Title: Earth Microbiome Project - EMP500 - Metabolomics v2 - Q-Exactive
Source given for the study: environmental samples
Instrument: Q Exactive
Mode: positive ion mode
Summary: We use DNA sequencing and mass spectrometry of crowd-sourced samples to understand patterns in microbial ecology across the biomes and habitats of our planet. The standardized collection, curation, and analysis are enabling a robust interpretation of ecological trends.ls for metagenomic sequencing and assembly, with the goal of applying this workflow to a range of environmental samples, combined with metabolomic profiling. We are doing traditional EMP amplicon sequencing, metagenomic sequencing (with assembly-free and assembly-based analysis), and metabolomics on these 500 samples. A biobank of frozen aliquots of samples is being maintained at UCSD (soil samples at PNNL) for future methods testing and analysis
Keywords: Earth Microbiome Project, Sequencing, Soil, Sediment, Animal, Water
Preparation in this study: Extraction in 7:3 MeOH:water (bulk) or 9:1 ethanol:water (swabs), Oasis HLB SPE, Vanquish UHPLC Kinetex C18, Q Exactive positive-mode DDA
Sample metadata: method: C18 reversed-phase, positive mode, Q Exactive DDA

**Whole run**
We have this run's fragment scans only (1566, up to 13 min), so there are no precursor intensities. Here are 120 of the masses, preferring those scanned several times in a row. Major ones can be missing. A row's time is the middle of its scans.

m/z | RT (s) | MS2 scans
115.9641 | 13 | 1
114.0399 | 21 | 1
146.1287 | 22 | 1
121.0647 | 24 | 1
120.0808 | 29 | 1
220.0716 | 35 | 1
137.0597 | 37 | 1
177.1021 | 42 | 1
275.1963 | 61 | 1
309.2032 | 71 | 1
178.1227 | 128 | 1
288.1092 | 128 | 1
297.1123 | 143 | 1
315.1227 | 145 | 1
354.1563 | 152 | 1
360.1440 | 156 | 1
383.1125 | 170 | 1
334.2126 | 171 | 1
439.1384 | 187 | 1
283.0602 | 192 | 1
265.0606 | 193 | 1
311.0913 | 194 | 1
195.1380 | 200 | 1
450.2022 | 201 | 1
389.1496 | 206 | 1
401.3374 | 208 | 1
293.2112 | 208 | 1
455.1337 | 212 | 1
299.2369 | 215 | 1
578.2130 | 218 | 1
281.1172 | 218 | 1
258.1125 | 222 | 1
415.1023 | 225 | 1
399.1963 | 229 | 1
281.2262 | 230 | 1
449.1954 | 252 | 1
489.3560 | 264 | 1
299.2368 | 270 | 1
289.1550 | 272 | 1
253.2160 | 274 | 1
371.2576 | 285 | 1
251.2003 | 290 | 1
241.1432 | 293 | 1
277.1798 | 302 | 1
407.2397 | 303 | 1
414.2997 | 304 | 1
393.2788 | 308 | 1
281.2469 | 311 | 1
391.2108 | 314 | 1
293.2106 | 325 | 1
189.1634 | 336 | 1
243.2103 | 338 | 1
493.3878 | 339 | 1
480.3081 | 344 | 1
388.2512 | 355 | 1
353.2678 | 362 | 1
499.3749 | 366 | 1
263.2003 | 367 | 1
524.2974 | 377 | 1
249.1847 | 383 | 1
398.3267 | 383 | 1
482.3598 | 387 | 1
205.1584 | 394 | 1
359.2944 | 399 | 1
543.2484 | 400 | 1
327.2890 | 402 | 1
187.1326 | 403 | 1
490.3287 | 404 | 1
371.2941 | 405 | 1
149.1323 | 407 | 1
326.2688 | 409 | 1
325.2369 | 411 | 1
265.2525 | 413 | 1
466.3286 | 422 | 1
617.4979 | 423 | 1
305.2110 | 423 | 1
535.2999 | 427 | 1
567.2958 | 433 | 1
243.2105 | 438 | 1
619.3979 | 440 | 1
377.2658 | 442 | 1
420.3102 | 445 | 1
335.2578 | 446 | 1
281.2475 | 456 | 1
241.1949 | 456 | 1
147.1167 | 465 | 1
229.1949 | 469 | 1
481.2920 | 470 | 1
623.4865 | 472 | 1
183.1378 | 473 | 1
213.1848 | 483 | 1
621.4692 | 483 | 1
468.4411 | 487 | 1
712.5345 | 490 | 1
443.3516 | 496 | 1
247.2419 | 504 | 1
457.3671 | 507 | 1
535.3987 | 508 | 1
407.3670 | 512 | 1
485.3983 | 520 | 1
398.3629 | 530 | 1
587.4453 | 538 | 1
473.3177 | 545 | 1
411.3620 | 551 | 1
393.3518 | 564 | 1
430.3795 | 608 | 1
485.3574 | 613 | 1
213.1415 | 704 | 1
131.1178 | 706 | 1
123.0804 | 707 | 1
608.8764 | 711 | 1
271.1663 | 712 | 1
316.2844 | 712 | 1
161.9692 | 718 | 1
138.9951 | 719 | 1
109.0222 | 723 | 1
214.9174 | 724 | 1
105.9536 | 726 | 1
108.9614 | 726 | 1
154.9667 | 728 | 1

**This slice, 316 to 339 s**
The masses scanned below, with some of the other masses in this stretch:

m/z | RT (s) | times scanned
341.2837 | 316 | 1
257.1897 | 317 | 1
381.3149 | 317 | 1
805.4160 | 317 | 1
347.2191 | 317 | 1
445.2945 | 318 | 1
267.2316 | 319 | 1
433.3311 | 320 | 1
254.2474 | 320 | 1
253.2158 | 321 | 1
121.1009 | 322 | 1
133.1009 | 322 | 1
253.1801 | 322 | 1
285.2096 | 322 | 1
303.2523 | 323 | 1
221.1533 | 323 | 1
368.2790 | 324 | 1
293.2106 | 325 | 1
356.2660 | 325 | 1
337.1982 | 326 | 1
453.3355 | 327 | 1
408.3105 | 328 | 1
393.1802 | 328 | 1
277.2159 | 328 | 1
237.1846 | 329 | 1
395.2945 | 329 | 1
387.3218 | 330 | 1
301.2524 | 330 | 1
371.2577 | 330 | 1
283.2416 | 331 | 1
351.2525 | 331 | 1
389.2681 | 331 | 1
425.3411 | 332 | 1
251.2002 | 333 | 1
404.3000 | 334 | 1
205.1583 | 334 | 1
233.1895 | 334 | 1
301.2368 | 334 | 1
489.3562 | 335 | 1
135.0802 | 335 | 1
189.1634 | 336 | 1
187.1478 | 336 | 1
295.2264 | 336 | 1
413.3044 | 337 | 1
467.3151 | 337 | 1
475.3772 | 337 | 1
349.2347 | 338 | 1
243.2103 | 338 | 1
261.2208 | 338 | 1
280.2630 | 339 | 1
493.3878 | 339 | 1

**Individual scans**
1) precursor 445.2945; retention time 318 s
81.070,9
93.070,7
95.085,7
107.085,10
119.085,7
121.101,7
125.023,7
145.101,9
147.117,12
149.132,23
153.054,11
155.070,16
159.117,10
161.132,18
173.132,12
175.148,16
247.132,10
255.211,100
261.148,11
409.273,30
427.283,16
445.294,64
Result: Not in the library, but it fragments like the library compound (CC(C(=O)Oc1coc(CO)cc1=O)C1CCC2C3C(O)CC4CC(O)CCC4(C)C3CCC12C) offset by -43.9898 = -CO2. Likely C27H40O5, observed as [M+H]+. The link is tentative.
Peak assignments: m/z 445.294 precursor | m/z 427.283 C27H39O4+ (loss of H2O) | m/z 409.273 C27H37O3+ (loss of 2 H2O) | m/z 261.148 C16H21O3+ | m/z 255.211 C19H27+ | m/z 247.132 C15H19O3+ | m/z 175.148 C13H19+ | m/z 173.132 C13H17+ | m/z 161.132 C12H17+ | m/z 159.117 C12H15+ | m/z 145.101 C11H13+ | m/z 125.023 C6H5O3+ | m/z 119.085 C9H11+ | m/z 107.085 C8H11+ | m/z 95.085 C7H11+ | m/z 93.070 C7H9+ | m/z 81.070 C6H9+

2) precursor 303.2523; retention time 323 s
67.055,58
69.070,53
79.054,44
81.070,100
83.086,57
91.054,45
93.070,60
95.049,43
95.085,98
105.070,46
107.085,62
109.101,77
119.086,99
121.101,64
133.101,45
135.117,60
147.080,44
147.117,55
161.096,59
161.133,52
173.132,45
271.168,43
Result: Ion formula C17H35O4+; adduct and structure open. Another ion of the same compound would help confirm this. Confidence 0.95.
Peak assignments: m/z 161.133 C12H17+ | m/z 119.086 C9H11+ | m/z 109.101 C8H13+ | m/z 107.085 C8H11+ | m/z 105.070 C8H9+ | m/z 95.085 C7H11+ | m/z 95.049 C6H7O+ | m/z 93.070 C7H9+ | m/z 91.054 C7H7+ | m/z 83.086 C6H11+ | m/z 81.070 C6H9+ | m/z 79.054 C6H7+ | m/z 69.070 C5H9+ | m/z 67.055 C5H7+

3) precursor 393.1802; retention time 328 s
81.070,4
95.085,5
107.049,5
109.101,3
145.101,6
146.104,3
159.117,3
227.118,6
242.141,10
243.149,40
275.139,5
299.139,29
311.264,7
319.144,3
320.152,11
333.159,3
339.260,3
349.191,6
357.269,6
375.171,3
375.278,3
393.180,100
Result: Ion formula C23H25N2O4+; adduct and structure open. Confidence 0.96.
Peak assignments: m/z 393.180 precursor | m/z 375.171 C23H23N2O3+ (loss of H2O) | m/z 349.191 C22H25N2O2+ (loss of CO2) | m/z 333.159 C21H21N2O2+ (loss of C2H4O2) | m/z 320.152 C20H20N2O2+• | m/z 319.144 C20H19N2O2+ (loss of C3H6O2) | m/z 299.139 C17H19N2O3+ (loss of C6H6O) | m/z 275.139 C15H19N2O3+ | m/z 243.149 C15H19N2O+ | m/z 242.141 C15H18N2O+• | m/z 227.118 C14H15N2O+ | m/z 159.117 C12H15+ | m/z 145.101 C11H13+ | m/z 109.101 C8H13+ | m/z 107.049 C7H7O+ | m/z 95.085 C7H11+ | m/z 81.070 C6H9+

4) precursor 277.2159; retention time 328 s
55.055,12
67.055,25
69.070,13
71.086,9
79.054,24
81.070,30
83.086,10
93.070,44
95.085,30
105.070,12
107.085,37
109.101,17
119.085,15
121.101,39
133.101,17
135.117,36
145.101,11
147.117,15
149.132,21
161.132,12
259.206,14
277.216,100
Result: Ion formula C18H29O2+; adduct and structure open. Confidence 1.00.
Peak assignments: m/z 277.216 precursor | m/z 259.206 C18H27O+ (loss of H2O) | m/z 161.132 C12H17+ | m/z 145.101 C11H13+ | m/z 119.085 C9H11+ | m/z 109.101 C8H13+ | m/z 107.085 C8H11+ | m/z 105.070 C8H9+ | m/z 95.085 C7H11+ | m/z 93.070 C7H9+ | m/z 83.086 C6H11+ | m/z 81.070 C6H9+ | m/z 79.054 C6H7+ | m/z 71.086 C5H11+ | m/z 69.070 C5H9+ | m/z 67.055 C5H7+ | m/z 55.055 C4H7+

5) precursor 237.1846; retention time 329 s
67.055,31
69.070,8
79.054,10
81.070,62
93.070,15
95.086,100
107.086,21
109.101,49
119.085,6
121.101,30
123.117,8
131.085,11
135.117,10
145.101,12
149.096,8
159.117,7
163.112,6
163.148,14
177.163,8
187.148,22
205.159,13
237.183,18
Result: Ion formula C15H25O2+; adduct and structure open. Confidence 1.00.
Peak assignments: m/z 237.183 precursor | m/z 205.159 C14H21O+ (loss of CH4O) | m/z 187.148 C14H19+ | m/z 177.163 C13H21+ (loss of C2H4O2) | m/z 163.148 C12H19+ (loss of C3H6O2) | m/z 163.112 C11H15O+ (loss of C4H10O) | m/z 159.117 C12H15+ | m/z 149.096 C10H13O+ (loss of C5H12O) | m/z 119.085 C9H11+ | m/z 109.101 C8H13+ | m/z 107.086 C8H11+ | m/z 95.086 C7H11+ | m/z 93.070 C7H9+ | m/z 81.070 C6H9+ | m/z 79.054 C6H7+ | m/z 69.070 C5H9+ | m/z 67.055 C5H7+

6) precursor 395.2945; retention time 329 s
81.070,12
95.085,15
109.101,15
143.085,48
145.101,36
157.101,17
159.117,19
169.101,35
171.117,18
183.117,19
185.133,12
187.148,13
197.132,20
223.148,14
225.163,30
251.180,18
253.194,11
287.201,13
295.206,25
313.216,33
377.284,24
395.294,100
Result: Ion formula C27H39O2+; adduct and structure open. Confidence 0.99. Class: Steroids and steroid derivatives.
Peak assignments: m/z 395.294 precursor | m/z 377.284 C27H37O+ (loss of H2O) | m/z 313.216 C21H29O2+ (loss of C6H10) | m/z 295.206 C21H27O+ | m/z 287.201 C19H27O2+ | m/z 253.194 C19H25+ | m/z 251.180 C19H23+ | m/z 225.163 C17H21+ | m/z 223.148 C17H19+ | m/z 197.132 C15H17+ | m/z 187.148 C14H19+ | m/z 185.133 C14H17+ | m/z 183.117 C14H15+ | m/z 171.117 C13H15+ | m/z 169.101 C13H13+ | m/z 159.117 C12H15+ | m/z 157.101 C12H13+ | m/z 145.101 C11H13+ | m/z 143.085 C11H11+ | m/z 109.101 C8H13+ | m/z 95.085 C7H11+ | m/z 81.070 C6H9+

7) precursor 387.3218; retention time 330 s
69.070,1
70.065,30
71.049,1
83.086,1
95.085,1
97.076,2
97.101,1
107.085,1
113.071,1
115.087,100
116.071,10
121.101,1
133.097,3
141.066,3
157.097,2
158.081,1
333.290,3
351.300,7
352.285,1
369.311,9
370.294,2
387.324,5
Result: [M+H]+ of C21H42N2O4. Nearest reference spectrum 3-hydroxyhexadecanoyl ornithine, CCCCCCCCCCCCCC(O)CC(=O)NC(CCCN)C(=O)O; the fit is partial, so an isomer is as likely. The spectrum does not separate it from (3-hydroxypentadecanoyl)lysine.
Peak assignments: m/z 387.324 precursor | m/z 369.311 C21H41N2O3+ (loss of H2O) | m/z 352.285 C21H38NO3+ (loss of H2O + NH3) | m/z 351.300 C21H39N2O2+ (loss of 2 H2O) | m/z 116.071 C5H10NO2+ | m/z 115.087 C5H11N2O+ | m/z 113.071 C5H9N2O+ | m/z 97.101 C7H13+ | m/z 83.086 C6H11+ | m/z 70.065 C4H8N+ | m/z 69.070 C5H9+

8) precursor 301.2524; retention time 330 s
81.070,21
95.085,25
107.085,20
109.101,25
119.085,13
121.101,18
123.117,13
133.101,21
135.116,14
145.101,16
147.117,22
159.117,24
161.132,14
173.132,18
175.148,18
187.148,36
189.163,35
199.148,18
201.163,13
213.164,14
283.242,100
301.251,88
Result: Ion formula C21H33O+; adduct and structure open. Confidence 1.00. Class: Steroids and steroid derivatives.
Peak assignments: m/z 301.251 precursor | m/z 283.242 C21H31+ (loss of H2O) | m/z 213.164 C16H21+ (loss of C5H12O) | m/z 201.163 C15H21+ | m/z 199.148 C15H19+ | m/z 189.163 C14H21+ | m/z 187.148 C14H19+ | m/z 175.148 C13H19+ | m/z 173.132 C13H17+ | m/z 161.132 C12H17+ | m/z 159.117 C12H15+ | m/z 145.101 C11H13+ | m/z 119.085 C9H11+ | m/z 109.101 C8H13+ | m/z 107.085 C8H11+ | m/z 95.085 C7H11+ | m/z 81.070 C6H9+

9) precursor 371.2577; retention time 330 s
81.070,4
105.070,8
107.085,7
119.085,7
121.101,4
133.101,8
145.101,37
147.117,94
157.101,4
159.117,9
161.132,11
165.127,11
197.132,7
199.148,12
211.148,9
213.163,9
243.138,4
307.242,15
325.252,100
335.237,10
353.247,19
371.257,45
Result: Ion formula C24H35O3+; adduct and structure open. Confidence 1.00. Class: Steroids and steroid derivatives.
Peak assignments: m/z 371.257 precursor | m/z 353.247 C24H33O2+ (loss of H2O) | m/z 335.237 C24H31O+ (loss of 2 H2O) | m/z 325.252 C23H33O+ (loss of CH2O2) | m/z 307.242 C23H31+ (loss of CH2O2 + H2O) | m/z 213.163 C16H21+ | m/z 211.148 C16H19+ | m/z 199.148 C15H19+ | m/z 197.132 C15H17+ | m/z 165.127 C11H17O+ | m/z 161.132 C12H17+ | m/z 159.117 C12H15+ | m/z 157.101 C12H13+ | m/z 145.101 C11H13+ | m/z 119.085 C9H11+ | m/z 107.085 C8H11+ | m/z 105.070 C8H9+ | m/z 81.070 C6H9+

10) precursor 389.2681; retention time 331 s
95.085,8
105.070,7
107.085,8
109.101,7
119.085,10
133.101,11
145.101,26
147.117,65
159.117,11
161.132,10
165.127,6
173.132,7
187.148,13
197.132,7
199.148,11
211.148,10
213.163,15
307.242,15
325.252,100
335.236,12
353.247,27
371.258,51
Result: Ion formula C24H37O4+; adduct and structure open. Confidence 1.00. Class: Steroids and steroid derivatives.
Peak assignments: m/z 371.258 C24H35O3+ (loss of H2O) | m/z 353.247 C24H33O2+ (loss of 2 H2O) | m/z 335.236 C24H31O+ (loss of 3 H2O) | m/z 325.252 C23H33O+ (loss of CH2O2 + H2O) | m/z 307.242 C23H31+ | m/z 213.163 C16H21+ | m/z 211.148 C16H19+ | m/z 199.148 C15H19+ | m/z 197.132 C15H17+ | m/z 187.148 C14H19+ | m/z 173.132 C13H17+ | m/z 165.127 C11H17O+ | m/z 161.132 C12H17+ | m/z 159.117 C12H15+ | m/z 145.101 C11H13+ | m/z 119.085 C9H11+ | m/z 109.101 C8H13+ | m/z 107.085 C8H11+ | m/z 105.070 C8H9+ | m/z 95.085 C7H11+

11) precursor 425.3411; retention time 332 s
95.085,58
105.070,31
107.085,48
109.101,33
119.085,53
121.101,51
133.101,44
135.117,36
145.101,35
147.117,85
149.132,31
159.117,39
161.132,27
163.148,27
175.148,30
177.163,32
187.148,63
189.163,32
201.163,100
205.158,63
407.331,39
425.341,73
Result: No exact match. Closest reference: a known compound, CC(=CCCC(C)C1CCC2(C)C3=CCC4C(C)(C)C(=O)CCC4(C)C3CCC12C)C(=O)O ([M+H]+ 455.3520), shifted by -30.0106 (-CH2O). Likely C29H44O2, observed as [M+H]+. The formula is firmer than the structure.
Peak assignments: m/z 425.341 precursor | m/z 407.331 C29H43O+ (loss of H2O) | m/z 205.158 C14H21O+ | m/z 201.163 C15H21+ | m/z 189.163 C14H21+ | m/z 187.148 C14H19+ | m/z 177.163 C13H21+ | m/z 175.148 C13H19+ | m/z 163.148 C12H19+ | m/z 161.132 C12H17+ | m/z 159.117 C12H15+ | m/z 145.101 C11H13+ | m/z 119.085 C9H11+ | m/z 109.101 C8H13+ | m/z 107.085 C8H11+ | m/z 105.070 C8H9+ | m/z 95.085 C7H11+

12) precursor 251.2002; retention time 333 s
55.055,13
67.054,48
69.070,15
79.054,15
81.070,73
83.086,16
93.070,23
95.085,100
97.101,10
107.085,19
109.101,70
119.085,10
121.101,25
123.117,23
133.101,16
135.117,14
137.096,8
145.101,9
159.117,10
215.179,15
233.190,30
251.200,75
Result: Ion formula C16H27O2+; adduct and structure open. Confidence 1.00. Class: Fatty Acyls.
Peak assignments: m/z 251.200 precursor | m/z 233.190 C16H25O+ (loss of H2O) | m/z 215.179 C16H23+ (loss of 2 H2O) | m/z 137.096 C9H13O+ | m/z 119.085 C9H11+ | m/z 109.101 C8H13+ | m/z 107.085 C8H11+ | m/z 97.101 C7H13+ | m/z 95.085 C7H11+ | m/z 93.070 C7H9+ | m/z 83.086 C6H11+ | m/z 81.070 C6H9+ | m/z 79.054 C6H7+ | m/z 69.070 C5H9+ | m/z 67.054 C5H7+ | m/z 55.055 C4H7+

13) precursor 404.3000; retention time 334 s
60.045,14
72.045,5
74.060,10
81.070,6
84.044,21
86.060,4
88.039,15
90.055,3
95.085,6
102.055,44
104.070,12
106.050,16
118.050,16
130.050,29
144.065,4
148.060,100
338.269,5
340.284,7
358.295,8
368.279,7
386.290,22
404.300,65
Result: C21H42NO6+; most likely C21H41NO6 as [M+H]+. No structure assigned. Confidence 0.98.
Peak assignments: m/z 404.300 precursor | m/z 386.290 C21H40NO5+ (loss of H2O) | m/z 368.279 C21H38NO4+ (loss of 2 H2O) | m/z 358.295 C20H40NO4+ (loss of CH2O2) | m/z 340.284 C20H38NO3+ (loss of CH2O2 + H2O) | m/z 338.269 C20H36NO3+ | m/z 148.060 C5H10NO4+ | m/z 130.050 C5H8NO3+ | m/z 118.050 C4H8NO3+ | m/z 106.050 C3H8NO3+ | m/z 104.070 C4H10NO2+ | m/z 102.055 C4H8NO2+ | m/z 95.085 C7H11+ | m/z 88.039 C3H6NO2+ | m/z 86.060 C4H8NO+ | m/z 84.044 C4H6NO+ | m/z 81.070 C6H9+ | m/z 74.060 C3H8NO+ | m/z 72.045 C3H6NO+ | m/z 60.045 C2H6NO+

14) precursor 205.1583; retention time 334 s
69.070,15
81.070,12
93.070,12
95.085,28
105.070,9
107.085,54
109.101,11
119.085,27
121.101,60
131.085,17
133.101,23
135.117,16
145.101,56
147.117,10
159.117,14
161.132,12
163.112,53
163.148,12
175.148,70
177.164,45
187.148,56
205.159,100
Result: Ion formula C14H21O+; adduct and structure open. Confidence 1.00.
Peak assignments: m/z 205.159 precursor | m/z 187.148 C14H19+ (loss of H2O) | m/z 177.164 C13H21+ (loss of CO) | m/z 175.148 C13H19+ (loss of CH2O) | m/z 163.148 C12H19+ (loss of C2H2O) | m/z 163.112 C11H15O+ (loss of C3H6) | m/z 161.132 C12H17+ (loss of C2H4O) | m/z 159.117 C12H15+ (loss of C2H6O) | m/z 145.101 C11H13+ (loss of C3H8O) | m/z 131.085 C10H11+ (loss of C4H10O) | m/z 119.085 C9H11+ (loss of C5H10O) | m/z 109.101 C8H13+ (loss of C6H8O) | m/z 107.085 C8H11+ (loss of C6H10O) | m/z 105.070 C8H9+ | m/z 95.085 C7H11+ | m/z 93.070 C7H9+ | m/z 81.070 C6H9+ | m/z 69.070 C5H9+

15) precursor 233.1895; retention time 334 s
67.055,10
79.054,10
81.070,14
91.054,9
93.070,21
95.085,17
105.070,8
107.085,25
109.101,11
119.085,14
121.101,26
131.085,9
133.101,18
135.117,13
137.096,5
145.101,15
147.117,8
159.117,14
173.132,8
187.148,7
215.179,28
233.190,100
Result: Ion formula C16H25O+; adduct and structure open. Confidence 1.00.
Peak assignments: m/z 233.190 precursor | m/z 215.179 C16H23+ (loss of H2O) | m/z 187.148 C14H19+ (loss of C2H6O) | m/z 173.132 C13H17+ (loss of C3H8O) | m/z 159.117 C12H15+ (loss of C4H10O) | m/z 145.101 C11H13+ (loss of C5H12O) | m/z 137.096 C9H13O+ (loss of C7H12) | m/z 131.085 C10H11+ | m/z 119.085 C9H11+ | m/z 109.101 C8H13+ | m/z 107.085 C8H11+ | m/z 105.070 C8H9+ | m/z 95.085 C7H11+ | m/z 93.070 C7H9+ | m/z 91.054 C7H7+ | m/z 81.070 C6H9+ | m/z 79.054 C6H7+ | m/z 67.055 C5H7+

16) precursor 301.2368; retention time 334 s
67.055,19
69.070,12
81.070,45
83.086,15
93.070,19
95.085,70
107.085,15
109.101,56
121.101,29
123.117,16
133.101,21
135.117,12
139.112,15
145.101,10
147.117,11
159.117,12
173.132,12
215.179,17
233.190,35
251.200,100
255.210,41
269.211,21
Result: C17H33O4+; most likely C17H32O4 as [M+H]+. No structure assigned. Confidence 0.97. Class: Fatty Acyls.
Candidates for C17H32O4 [M+H]+, with the chance of each: 0.49 methyl 16-hydroxy-9-oxohexadecanoate, COC(=O)CCCCCCCC(=O)CCCCCCCO | 0.05 methyl 16-hydroxy-8-oxohexadecanoate, COC(=O)CCCCCCC(=O)CCCCCCCCO | 0.46 none of these
Peak assignments: m/z 269.211 C16H29O3+ (loss of CH4O) | m/z 251.200 C16H27O2+ | m/z 233.190 C16H25O+ | m/z 215.179 C16H23+ | m/z 159.117 C12H15+ | m/z 145.101 C11H13+ | m/z 139.112 C9H15O+ | m/z 109.101 C8H13+ | m/z 107.085 C8H11+ | m/z 95.085 C7H11+ | m/z 93.070 C7H9+ | m/z 83.086 C6H11+ | m/z 81.070 C6H9+ | m/z 69.070 C5H9+ | m/z 67.055 C5H7+

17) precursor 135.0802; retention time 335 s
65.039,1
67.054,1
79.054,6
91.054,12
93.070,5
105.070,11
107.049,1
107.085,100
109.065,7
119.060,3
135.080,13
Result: Ion formula C9H11O+; adduct and structure open. Confidence 1.00. Class: Benzene and substituted derivatives.
Peak assignments: m/z 135.080 precursor | m/z 109.065 C7H9O+ (loss of C2H2) | m/z 107.085 C8H11+ (loss of CO) | m/z 105.070 C8H9+ (loss of CH2O) | m/z 93.070 C7H9+ (loss of C2H2O) | m/z 91.054 C7H7+ (loss of C2H4O) | m/z 79.054 C6H7+ (loss of C3H4O)

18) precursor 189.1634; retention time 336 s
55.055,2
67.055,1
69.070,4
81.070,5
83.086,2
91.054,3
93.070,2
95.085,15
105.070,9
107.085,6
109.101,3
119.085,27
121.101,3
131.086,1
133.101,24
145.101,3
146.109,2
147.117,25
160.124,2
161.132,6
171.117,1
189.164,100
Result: Ion formula C14H21+; adduct and structure open. Confidence 1.00.
Peak assignments: m/z 189.164 precursor | m/z 161.132 C12H17+ (loss of C2H4) | m/z 145.101 C11H13+ (loss of C3H8) | m/z 131.086 C10H11+ (loss of C4H10) | m/z 119.085 C9H11+ (loss of C5H10) | m/z 109.101 C8H13+ (loss of C6H8) | m/z 107.085 C8H11+ (loss of C6H10) | m/z 105.070 C8H9+ (loss of C6H12) | m/z 95.085 C7H11+ (loss of C7H10) | m/z 93.070 C7H9+ (loss of C7H12) | m/z 91.054 C7H7+ (loss of C7H14) | m/z 83.086 C6H11+ | m/z 81.070 C6H9+ | m/z 69.070 C5H9+ | m/z 67.055 C5H7+ | m/z 55.055 C4H7+

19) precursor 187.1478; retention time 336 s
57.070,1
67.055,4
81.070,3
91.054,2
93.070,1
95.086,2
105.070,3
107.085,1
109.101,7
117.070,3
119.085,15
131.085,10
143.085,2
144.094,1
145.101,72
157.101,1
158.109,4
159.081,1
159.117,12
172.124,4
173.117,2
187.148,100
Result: Ion formula C14H19+; adduct and structure open. Confidence 1.00.
Peak assignments: m/z 187.148 precursor | m/z 159.117 C12H15+ (loss of C2H4) | m/z 145.101 C11H13+ (loss of C3H6) | m/z 131.085 C10H11+ (loss of C4H8) | m/z 119.085 C9H11+ (loss of C5H8) | m/z 109.101 C8H13+ (loss of C6H6) | m/z 81.070 C6H9+ | m/z 67.055 C5H7+

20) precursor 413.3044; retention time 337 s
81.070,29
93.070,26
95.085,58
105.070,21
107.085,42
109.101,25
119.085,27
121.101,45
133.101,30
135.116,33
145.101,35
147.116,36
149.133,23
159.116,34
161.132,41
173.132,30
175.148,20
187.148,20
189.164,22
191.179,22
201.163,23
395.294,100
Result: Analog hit: Asiatic Acid | CC1CCC2(C(=O)O)CCC3(C)C(=CCC4C5(C)CC(O)C(O)C(C)(CO)C5CCC43C)C2C1C | [M+H-H2O]+ | delta -58.0419 | -C3H6O. Ion formula C27H41O3+. The link is tentative.
Peak assignments: m/z 395.294 C27H39O2+ (loss of H2O) | m/z 201.163 C15H21+ | m/z 191.179 C14H23+ | m/z 189.164 C14H21+ | m/z 187.148 C14H19+ | m/z 175.148 C13H19+ | m/z 173.132 C13H17+ | m/z 161.132 C12H17+ | m/z 159.116 C12H15+ | m/z 145.101 C11H13+ | m/z 119.085 C9H11+ | m/z 109.101 C8H13+ | m/z 107.085 C8H11+ | m/z 105.070 C8H9+ | m/z 95.085 C7H11+ | m/z 93.070 C7H9+ | m/z 81.070 C6H9+

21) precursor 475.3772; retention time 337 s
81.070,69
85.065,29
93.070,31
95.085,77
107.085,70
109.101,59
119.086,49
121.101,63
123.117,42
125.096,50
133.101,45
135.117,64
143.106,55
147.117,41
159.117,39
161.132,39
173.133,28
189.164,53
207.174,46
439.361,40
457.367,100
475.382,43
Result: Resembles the [M+H-H2O]+ spectrum of Panaxadiol (CC1(C)CCCC(C)(C2CCC3(C)C2C(O)CC2C4(C)CCC(O)C(C)(C)C4CCC23C)O1, m/z 443.3884); the precursor differs by +O2. Ion formula C30H51O4+. Suggests two more oxygens. The scaffold is a hypothesis.
Peak assignments: m/z 475.382 precursor | m/z 457.367 C30H49O3+ (loss of H2O) | m/z 207.174 C14H23O+ | m/z 189.164 C14H21+ | m/z 173.133 C13H17+ | m/z 161.132 C12H17+ | m/z 159.117 C12H15+ | m/z 143.106 C8H15O2+ | m/z 119.086 C9H11+ | m/z 109.101 C8H13+ | m/z 107.085 C8H11+ | m/z 95.085 C7H11+ | m/z 93.070 C7H9+ | m/z 81.070 C6H9+

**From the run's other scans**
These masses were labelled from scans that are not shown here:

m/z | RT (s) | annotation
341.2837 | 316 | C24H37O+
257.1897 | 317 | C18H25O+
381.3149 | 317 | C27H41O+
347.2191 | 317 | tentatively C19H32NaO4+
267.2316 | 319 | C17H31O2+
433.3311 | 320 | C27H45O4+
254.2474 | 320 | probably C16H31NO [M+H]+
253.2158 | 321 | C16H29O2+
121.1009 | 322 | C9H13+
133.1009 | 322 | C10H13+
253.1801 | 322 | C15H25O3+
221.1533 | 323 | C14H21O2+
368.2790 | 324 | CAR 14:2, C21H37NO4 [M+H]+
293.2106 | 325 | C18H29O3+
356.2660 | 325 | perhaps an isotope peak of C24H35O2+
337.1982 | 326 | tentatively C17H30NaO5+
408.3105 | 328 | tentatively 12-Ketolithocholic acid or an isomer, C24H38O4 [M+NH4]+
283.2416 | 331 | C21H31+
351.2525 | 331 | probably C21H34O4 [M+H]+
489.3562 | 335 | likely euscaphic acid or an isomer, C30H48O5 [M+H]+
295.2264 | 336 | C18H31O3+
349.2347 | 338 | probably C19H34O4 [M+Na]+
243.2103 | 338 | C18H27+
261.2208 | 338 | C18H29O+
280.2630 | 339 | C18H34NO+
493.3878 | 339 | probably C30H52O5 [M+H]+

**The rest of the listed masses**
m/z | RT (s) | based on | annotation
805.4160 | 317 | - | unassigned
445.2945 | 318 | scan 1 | probably C27H40O5 [M+H]+
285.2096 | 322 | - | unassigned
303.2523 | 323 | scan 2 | probably C17H35O4+
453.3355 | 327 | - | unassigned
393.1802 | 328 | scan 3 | C23H25N2O4+
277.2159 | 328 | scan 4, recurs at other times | C18H29O2+ (perhaps background, or a peak's tail)
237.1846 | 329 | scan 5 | C15H25O2+
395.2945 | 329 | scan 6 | C27H39O2+
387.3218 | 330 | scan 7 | tentatively 3-hydroxyhexadecanoyl ornithine or an isomer, C21H42N2O4 [M+H]+
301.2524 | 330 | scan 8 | C21H33O+
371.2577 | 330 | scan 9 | C24H35O3+
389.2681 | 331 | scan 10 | C24H37O4+
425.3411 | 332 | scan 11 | probably C29H44O2 [M+H]+
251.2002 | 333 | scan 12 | C16H27O2+
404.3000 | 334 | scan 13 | probably C21H41NO6 [M+H]+
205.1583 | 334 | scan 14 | C14H21O+
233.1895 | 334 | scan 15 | C16H25O+
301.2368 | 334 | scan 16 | probably C17H32O4 [M+H]+
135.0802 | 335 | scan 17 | C9H11O+
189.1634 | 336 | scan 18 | C14H21+
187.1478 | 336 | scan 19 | C14H19+
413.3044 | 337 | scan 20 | C27H41O3+
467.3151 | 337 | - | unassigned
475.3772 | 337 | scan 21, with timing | probably [M+H-H2O]+ of the molecule that gives 493.3878 (C30H52O5)

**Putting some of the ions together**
- At 339 s, 2 masses probably come from one molecule, C30H52O5: 493.3878 [M+H]+ and 475.3772 [M+H-H2O]+.